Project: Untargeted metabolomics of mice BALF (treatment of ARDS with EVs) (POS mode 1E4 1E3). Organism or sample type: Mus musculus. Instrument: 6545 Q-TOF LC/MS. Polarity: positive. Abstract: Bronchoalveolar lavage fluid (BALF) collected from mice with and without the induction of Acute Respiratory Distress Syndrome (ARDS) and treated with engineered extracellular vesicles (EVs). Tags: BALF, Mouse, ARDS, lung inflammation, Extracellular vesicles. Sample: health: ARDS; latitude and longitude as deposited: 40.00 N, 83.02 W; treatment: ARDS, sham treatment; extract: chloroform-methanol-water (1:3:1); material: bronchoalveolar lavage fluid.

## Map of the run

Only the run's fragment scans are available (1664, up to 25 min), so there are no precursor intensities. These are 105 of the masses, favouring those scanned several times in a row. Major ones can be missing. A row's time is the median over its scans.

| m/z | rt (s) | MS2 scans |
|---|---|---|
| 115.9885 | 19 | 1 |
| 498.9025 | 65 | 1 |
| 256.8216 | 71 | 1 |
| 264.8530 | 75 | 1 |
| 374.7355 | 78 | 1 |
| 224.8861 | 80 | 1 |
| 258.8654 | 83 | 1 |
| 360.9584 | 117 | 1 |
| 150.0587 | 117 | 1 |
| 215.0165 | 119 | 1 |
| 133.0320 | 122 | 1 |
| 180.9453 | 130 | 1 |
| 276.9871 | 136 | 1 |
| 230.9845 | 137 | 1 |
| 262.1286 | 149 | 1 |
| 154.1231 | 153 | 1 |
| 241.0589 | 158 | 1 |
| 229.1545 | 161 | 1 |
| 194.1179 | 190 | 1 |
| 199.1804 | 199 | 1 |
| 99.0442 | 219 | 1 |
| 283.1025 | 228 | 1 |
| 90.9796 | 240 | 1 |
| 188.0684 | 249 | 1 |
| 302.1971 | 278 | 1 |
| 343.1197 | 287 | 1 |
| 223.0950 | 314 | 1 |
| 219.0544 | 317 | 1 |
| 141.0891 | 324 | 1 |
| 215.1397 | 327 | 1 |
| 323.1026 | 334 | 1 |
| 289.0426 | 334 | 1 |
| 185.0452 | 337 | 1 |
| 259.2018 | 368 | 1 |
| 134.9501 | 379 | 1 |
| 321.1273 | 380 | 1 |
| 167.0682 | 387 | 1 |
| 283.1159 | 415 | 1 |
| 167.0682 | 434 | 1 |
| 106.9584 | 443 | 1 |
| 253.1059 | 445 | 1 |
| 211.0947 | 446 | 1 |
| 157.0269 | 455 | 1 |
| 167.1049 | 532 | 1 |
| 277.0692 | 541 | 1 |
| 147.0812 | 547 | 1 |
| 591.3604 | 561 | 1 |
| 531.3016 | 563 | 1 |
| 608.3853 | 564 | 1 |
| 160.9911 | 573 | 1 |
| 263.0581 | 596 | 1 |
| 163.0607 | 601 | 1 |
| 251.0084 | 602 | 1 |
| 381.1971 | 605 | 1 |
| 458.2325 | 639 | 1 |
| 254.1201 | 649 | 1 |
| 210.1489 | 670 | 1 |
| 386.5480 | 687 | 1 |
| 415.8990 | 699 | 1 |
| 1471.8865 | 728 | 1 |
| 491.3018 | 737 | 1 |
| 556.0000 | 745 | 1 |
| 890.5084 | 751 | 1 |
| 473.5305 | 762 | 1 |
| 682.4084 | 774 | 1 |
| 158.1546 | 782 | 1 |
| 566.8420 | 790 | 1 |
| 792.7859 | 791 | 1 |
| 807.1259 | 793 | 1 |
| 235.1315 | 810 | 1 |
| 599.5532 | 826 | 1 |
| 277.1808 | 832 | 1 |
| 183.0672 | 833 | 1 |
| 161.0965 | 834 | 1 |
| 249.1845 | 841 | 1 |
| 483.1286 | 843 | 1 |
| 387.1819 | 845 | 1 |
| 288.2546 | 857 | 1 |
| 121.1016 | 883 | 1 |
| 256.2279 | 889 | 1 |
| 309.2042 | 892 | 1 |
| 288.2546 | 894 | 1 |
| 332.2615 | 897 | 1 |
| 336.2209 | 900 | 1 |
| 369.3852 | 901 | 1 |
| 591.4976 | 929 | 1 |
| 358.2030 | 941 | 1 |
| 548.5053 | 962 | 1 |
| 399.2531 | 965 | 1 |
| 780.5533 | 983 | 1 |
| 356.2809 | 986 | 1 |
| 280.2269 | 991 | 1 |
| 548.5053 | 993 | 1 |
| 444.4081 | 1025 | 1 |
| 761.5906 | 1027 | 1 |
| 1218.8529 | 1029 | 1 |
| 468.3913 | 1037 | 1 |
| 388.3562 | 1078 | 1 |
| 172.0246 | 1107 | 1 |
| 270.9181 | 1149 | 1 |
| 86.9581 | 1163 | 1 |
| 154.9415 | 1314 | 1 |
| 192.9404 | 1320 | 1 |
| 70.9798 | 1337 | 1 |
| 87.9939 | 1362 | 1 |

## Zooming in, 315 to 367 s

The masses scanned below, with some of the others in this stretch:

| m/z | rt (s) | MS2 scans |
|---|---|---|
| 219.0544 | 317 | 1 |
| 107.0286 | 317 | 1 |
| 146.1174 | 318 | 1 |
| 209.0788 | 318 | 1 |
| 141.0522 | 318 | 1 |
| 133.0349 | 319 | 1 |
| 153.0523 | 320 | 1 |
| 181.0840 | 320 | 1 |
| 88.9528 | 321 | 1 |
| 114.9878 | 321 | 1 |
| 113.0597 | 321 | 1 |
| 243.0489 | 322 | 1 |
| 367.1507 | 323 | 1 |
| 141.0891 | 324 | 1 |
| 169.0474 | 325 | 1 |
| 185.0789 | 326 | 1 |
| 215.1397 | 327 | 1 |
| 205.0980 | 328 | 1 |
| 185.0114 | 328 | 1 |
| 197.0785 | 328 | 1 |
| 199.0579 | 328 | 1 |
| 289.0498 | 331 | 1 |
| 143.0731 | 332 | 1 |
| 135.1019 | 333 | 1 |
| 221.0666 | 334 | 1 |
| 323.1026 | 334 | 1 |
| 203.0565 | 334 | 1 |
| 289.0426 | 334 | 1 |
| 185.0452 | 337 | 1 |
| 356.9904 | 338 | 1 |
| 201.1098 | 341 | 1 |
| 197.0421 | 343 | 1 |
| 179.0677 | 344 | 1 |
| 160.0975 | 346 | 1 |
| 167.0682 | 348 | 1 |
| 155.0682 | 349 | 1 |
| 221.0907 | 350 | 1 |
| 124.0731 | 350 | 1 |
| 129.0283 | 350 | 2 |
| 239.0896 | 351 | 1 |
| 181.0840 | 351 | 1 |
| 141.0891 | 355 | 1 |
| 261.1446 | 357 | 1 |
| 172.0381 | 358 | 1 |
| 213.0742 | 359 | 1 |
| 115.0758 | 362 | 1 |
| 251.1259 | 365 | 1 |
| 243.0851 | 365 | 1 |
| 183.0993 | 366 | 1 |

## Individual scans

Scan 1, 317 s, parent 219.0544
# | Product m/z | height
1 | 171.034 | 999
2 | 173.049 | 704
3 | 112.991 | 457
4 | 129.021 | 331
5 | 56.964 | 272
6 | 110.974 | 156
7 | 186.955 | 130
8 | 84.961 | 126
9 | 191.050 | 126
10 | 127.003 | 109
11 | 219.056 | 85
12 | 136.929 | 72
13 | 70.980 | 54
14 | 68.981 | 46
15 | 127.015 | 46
Reads as calcium adduct ion (CaC7H15O5+).

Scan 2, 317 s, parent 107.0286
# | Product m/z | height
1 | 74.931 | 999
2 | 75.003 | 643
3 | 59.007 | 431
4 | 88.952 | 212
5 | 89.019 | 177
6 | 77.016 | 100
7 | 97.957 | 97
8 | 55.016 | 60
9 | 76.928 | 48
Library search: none. Formula: undetermined. Losses from the precursor: H2O to 89.019, CH4O to 75.003.

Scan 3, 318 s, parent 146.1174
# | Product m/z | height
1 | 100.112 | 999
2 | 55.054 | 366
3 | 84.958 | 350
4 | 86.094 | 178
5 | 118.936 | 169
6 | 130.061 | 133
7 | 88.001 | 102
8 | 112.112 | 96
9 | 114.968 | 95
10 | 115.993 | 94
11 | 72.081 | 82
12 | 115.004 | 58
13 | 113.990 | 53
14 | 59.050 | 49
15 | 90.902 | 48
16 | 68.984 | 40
Ion formula C7H16NO2+; adduct and structure open. Likely class: Carboxylic acids and derivatives.
Peak formulas, by exact mass:
- 55.054 = C4H7+ (C3H9NO2 lost)
- 59.050 = C3H7O+ (C4H9NO lost)
- 72.081 = C4H10N+ (C3H6O2 lost)
- 100.112 = C6H14N+ (CH2O2 lost)

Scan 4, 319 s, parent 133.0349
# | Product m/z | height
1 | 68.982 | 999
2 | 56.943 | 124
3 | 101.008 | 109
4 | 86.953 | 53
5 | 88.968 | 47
Reads as magnesium adduct ion (MgC3H9O4+).

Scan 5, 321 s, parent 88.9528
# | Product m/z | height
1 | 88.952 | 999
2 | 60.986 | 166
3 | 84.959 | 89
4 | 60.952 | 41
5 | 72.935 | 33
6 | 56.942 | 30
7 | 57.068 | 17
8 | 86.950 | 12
Reads as inorganic or metal-containing ion.

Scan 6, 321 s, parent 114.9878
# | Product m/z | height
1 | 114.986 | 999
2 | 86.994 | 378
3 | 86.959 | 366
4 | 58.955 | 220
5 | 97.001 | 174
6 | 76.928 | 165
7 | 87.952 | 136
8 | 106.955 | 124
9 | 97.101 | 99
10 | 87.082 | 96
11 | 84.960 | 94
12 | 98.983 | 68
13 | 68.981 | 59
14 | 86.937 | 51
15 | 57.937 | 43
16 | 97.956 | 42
Reads as inorganic or metal-containing ion.

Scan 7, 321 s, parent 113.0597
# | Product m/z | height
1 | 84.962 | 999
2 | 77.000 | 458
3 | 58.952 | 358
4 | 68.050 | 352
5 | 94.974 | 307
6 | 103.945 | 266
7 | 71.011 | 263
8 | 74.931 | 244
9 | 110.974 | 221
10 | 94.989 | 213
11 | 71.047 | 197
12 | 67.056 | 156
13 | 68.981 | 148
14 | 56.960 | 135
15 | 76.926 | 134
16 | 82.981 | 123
C6H9O2+; most likely C6H8O2 as [M+H]+. No structure assigned. Some main peaks are unassigned, so the spectrum may be mixed.

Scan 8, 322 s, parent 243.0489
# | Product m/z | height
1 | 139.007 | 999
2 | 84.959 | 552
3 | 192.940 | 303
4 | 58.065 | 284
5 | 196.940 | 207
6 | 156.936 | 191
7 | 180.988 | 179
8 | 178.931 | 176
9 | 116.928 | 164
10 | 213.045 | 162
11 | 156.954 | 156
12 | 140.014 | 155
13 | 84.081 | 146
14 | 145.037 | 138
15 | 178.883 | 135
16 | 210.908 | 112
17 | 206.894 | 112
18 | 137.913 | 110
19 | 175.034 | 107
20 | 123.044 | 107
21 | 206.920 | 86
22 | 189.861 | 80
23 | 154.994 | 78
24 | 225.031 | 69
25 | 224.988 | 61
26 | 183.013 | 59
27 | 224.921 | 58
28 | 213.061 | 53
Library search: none. Formula: undetermined.

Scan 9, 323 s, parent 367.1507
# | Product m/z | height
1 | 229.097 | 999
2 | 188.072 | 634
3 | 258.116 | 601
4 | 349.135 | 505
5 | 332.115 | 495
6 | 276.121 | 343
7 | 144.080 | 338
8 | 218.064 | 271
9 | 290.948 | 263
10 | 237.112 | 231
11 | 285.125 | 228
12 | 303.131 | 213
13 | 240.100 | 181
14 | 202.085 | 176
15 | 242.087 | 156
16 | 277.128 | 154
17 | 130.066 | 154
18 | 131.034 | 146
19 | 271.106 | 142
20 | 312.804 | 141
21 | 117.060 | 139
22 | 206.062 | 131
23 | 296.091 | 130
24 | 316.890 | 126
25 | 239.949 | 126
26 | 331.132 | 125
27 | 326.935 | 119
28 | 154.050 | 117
Best ion formula, uncertain: C17H23N2O7+.
Peak formulas, by exact mass:
- 130.066 = C9H8N+
- 131.034 = C5H7O4+
- 144.080 = C10H10N+
- 154.050 = C7H8NO3+
- 188.072 = C11H10NO2+
- 202.085 = C12H12NO2+
- 229.097 = C13H13N2O2+
- 237.112 = C13H17O4+
- 240.100 = C12H16O5+•
- 271.106 = C12H17NO6+•
- 285.125 = C16H17N2O3+
- 296.091 = C17H14NO4+
- 303.131 = C13H21NO7+•
- 332.115 = C17H18NO6+ (H2O + NH3 lost)
Structure candidates for C17H22N2O7 [M+H]+, most likely first:
- 0.14 O=C(O)C(Cc1c[nH]c2ccccc12)NCC(=O)C(O)C(O)C(O)CO
- 0.11 Tryptophan 2-C-mannoside, NC(Cc1c(C2OC(CO)C(O)C(O)C2O)[nH]c2ccccc12)C(=O)O
- 0.05 Cc1cc(C)c2onc(CC(=O)NC3C(O)OC(CO)C(O)C3O)c2c1
- 0.05 Cc1cc2onc(CC(=O)NC3C(O)OC(CO)C(O)C3O)c2cc1C
- 0.05 Cc1cc(C)c2c(CC(=O)NC3C(O)OC(CO)C(O)C3O)noc2c1
- 0.60 something else

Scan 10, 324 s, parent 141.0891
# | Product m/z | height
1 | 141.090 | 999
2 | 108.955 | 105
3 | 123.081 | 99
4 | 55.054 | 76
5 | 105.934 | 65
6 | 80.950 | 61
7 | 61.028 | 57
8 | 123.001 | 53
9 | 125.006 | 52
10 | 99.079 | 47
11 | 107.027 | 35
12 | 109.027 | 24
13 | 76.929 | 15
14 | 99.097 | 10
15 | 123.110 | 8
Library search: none. Formula: undetermined. Losses from the precursor: C2H2O to 99.079.

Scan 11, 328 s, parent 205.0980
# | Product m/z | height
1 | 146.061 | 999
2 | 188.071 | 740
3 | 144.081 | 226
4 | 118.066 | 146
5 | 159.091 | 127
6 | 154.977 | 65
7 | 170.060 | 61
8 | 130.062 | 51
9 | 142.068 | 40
Level 2: Tryptophan | C11H12N2O2 | [M+H]+ | c12ccccc1[nH]cc2CC(N)C(=O)O Ambiguous: O=C(O)CNCc1c[nH]c2ccccc12 fits too. Class: Organoheterocyclic compounds > Indoles and derivatives.
Peak formulas, by exact mass:
- 118.066 = C8H8N+ (C3H5NO2 lost)
- 144.081 = C10H10N+ (CH3NO2 lost)
- 146.061 = C9H8NO+ (C2H5NO lost)
- 159.091 = C10H11N2+ (CH2O2 lost)
- 170.060 = C11H8NO+ (H2O + NH3 lost)
- 188.071 = C11H10NO2+ (NH3 lost)

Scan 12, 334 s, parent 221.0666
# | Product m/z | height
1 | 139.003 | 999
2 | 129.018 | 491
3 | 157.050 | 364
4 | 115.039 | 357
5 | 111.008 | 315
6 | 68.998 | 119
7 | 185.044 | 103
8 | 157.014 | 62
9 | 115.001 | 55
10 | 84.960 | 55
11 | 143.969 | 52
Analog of Citric acid (O=C(O)CC(O)(CC(=O)O)C(=O)O); mass difference +28.0313, +C2H4. Ion C8H13O7+, neutral C8H12O7. Treat the relationship as a lead only.
Peak formulas, by exact mass:
- 68.998 = C3HO2+
- 111.008 = C5H3O3+
- 115.039 = C5H7O3+
- 129.018 = C5H5O4+ (C3H8O3 lost)
- 157.014 = C6H5O5+
- 157.050 = C7H9O4+ (CH2O2 + H2O lost)
- 185.044 = C8H9O5+ (2 H2O lost)

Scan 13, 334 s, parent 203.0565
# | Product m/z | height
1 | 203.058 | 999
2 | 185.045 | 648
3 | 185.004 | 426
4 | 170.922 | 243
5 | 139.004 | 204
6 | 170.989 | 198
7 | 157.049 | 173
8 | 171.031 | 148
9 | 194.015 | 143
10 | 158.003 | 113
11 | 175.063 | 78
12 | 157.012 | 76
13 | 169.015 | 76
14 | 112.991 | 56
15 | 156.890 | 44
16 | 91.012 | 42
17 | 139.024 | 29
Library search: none. Formula: undetermined. Losses from the precursor: H2O to 185.045, CH4O to 171.031.

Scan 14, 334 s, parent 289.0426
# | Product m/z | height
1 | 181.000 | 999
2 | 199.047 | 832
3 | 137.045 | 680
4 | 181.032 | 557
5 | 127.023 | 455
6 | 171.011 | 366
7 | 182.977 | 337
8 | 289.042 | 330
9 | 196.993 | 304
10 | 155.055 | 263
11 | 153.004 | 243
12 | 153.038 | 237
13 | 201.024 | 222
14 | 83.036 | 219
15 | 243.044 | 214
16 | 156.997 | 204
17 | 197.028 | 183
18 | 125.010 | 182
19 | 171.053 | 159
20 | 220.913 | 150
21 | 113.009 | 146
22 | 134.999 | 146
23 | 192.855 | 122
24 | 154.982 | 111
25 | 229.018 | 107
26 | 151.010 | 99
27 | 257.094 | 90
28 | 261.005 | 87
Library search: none. Ranked ion formulas (unconfirmed): C8H9N4O8+ 0.19. Losses from the precursor: C6H8O6 to 113.009.

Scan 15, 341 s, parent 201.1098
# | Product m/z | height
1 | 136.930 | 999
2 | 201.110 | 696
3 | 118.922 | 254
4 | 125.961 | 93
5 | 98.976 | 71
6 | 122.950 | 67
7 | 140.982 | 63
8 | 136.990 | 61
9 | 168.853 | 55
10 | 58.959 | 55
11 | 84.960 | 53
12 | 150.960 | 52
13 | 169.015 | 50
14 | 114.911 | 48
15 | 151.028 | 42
Reads as inorganic or metal-containing ion.

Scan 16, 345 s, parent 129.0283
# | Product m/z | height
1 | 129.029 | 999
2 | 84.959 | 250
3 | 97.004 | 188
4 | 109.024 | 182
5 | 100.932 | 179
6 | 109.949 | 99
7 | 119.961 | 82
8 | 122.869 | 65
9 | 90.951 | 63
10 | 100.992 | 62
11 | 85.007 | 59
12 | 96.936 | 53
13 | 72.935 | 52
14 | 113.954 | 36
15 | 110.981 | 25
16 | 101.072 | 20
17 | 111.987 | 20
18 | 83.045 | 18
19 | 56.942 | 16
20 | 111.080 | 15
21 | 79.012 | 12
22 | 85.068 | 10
Reads as inorganic or metal-containing ion. This scan alone may not settle the call.

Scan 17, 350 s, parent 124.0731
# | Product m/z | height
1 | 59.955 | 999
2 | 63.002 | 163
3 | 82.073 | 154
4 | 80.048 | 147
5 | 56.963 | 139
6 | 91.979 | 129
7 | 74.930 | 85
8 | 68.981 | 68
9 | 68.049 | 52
Best ion formula, uncertain: C5H11NNaO+. This ion alone may not settle the call. Some main peaks are unassigned, so the spectrum may be mixed.

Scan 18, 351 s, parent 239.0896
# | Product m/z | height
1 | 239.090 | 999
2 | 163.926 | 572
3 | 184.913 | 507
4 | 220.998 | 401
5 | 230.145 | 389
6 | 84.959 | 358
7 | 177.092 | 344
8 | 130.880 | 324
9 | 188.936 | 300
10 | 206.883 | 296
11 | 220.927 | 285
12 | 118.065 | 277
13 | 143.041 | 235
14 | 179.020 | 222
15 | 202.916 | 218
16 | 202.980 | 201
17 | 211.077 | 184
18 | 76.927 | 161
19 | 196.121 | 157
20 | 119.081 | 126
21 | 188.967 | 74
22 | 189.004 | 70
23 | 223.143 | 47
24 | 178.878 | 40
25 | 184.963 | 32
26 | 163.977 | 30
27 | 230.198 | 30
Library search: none. Formula: undetermined.

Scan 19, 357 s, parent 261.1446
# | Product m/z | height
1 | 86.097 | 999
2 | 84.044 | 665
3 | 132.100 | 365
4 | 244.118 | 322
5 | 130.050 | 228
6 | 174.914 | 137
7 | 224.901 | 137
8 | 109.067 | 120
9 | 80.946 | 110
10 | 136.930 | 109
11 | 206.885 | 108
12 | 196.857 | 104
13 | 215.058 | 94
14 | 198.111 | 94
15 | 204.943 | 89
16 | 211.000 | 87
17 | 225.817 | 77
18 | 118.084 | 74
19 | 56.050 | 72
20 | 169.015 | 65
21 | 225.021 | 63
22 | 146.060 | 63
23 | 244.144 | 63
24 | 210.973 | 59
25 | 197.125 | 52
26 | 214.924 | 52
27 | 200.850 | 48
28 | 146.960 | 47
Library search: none. Formula: undetermined. Losses from the precursor: NH3 to 244.118.

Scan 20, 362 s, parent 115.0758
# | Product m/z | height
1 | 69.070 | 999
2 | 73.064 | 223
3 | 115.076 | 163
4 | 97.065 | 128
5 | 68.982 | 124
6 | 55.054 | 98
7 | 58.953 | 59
C6H11O2+; most likely C6H10O2 as [M+H]+. No structure assigned. Likely class: Lactones.
Peak formulas, by exact mass:
- 55.054 = C4H7+ (C2H4O2 lost)
- 69.070 = C5H9+ (CH2O2 lost)
- 73.064 = C4H9O+ (C2H2O lost)
- 97.065 = C6H9O+ (H2O lost)
- 115.076 = precursor
Structure candidates for C6H10O2 [M+H]+, most likely first:
- 0.38 Caprolactone, O=C1CCCCCO1
- 0.07 5-Hexanolide, CC1CCCC(=O)O1
- 0.05 Gamma-Caprolactone, CCC1CCC(=O)O1
- 0.50 something else

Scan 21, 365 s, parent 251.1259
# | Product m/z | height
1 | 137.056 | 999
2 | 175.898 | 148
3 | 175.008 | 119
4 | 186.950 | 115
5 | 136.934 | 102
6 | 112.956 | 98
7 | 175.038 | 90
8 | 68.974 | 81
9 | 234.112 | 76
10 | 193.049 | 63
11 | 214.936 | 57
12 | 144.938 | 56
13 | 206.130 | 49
Appears at about the same time as scan 20, and the two masses fit one molecule, C6H10O2, as [M+H]+ there and [2M+Na]+ here. So this ion is probably C12H20NaO4+.
Peak formulas, by exact mass:
- 137.056 = C6H10NaO2+
- 193.049 = C8H10NaO4+ (C4H10 lost)

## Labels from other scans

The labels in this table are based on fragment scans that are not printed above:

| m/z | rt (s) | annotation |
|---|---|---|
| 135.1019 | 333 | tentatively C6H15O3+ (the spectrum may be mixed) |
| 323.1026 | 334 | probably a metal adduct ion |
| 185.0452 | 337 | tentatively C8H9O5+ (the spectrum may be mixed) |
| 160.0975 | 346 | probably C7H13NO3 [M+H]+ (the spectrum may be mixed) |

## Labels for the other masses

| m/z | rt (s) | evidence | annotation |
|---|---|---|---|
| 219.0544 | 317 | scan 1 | probably a calcium adduct ion |
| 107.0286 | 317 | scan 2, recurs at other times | unknown (perhaps background, or a peak's tail) |
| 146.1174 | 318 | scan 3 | C7H16NO2+ |
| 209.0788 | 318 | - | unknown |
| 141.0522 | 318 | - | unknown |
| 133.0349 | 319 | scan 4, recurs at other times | probably a magnesium adduct ion (perhaps background, or a peak's tail) |
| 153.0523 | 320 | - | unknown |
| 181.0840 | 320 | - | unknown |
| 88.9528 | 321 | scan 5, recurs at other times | probably an inorganic or metal-containing ion (perhaps background, or a peak's tail) |
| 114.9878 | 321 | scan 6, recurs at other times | probably an inorganic or metal-containing ion (perhaps background, or a peak's tail) |
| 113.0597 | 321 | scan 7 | probably C6H8O2 [M+H]+ (the spectrum may be mixed) |
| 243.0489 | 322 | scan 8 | unknown |
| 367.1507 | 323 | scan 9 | tentatively C17H23N2O7+ |
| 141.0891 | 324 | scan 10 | unknown |
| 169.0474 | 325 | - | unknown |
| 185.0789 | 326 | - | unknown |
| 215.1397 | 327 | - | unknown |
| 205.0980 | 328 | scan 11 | putatively Tryptophan or an isomer, C11H12N2O2 [M+H]+ |
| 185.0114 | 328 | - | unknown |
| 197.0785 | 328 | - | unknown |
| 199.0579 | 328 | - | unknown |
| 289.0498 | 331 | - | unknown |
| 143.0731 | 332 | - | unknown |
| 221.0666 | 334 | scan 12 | C8H13O7+ |
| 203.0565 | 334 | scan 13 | unknown |
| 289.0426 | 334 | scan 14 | unknown |
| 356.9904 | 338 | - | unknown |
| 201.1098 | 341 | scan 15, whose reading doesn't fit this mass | unknown |
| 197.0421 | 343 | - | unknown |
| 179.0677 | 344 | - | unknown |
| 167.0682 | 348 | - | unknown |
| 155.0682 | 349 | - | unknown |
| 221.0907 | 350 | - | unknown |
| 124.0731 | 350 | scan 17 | tentatively C5H11NNaO+ (the spectrum may be mixed) |
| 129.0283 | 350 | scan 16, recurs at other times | probably an inorganic or metal-containing ion (perhaps background, or a peak's tail) |
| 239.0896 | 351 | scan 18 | unknown |
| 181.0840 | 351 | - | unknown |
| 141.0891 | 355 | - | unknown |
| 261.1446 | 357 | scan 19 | unknown |
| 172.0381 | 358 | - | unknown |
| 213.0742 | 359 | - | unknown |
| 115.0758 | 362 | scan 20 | probably C6H10O2 [M+H]+ |
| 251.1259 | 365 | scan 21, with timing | probably [2M+Na]+ of the molecule that gives 115.0758 (C6H10O2) |
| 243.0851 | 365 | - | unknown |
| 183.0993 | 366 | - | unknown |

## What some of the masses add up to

- At 362 s, 2 masses probably come from one molecule, C6H10O2: 115.0758 [M+H]+ and 251.1259 [2M+Na]+.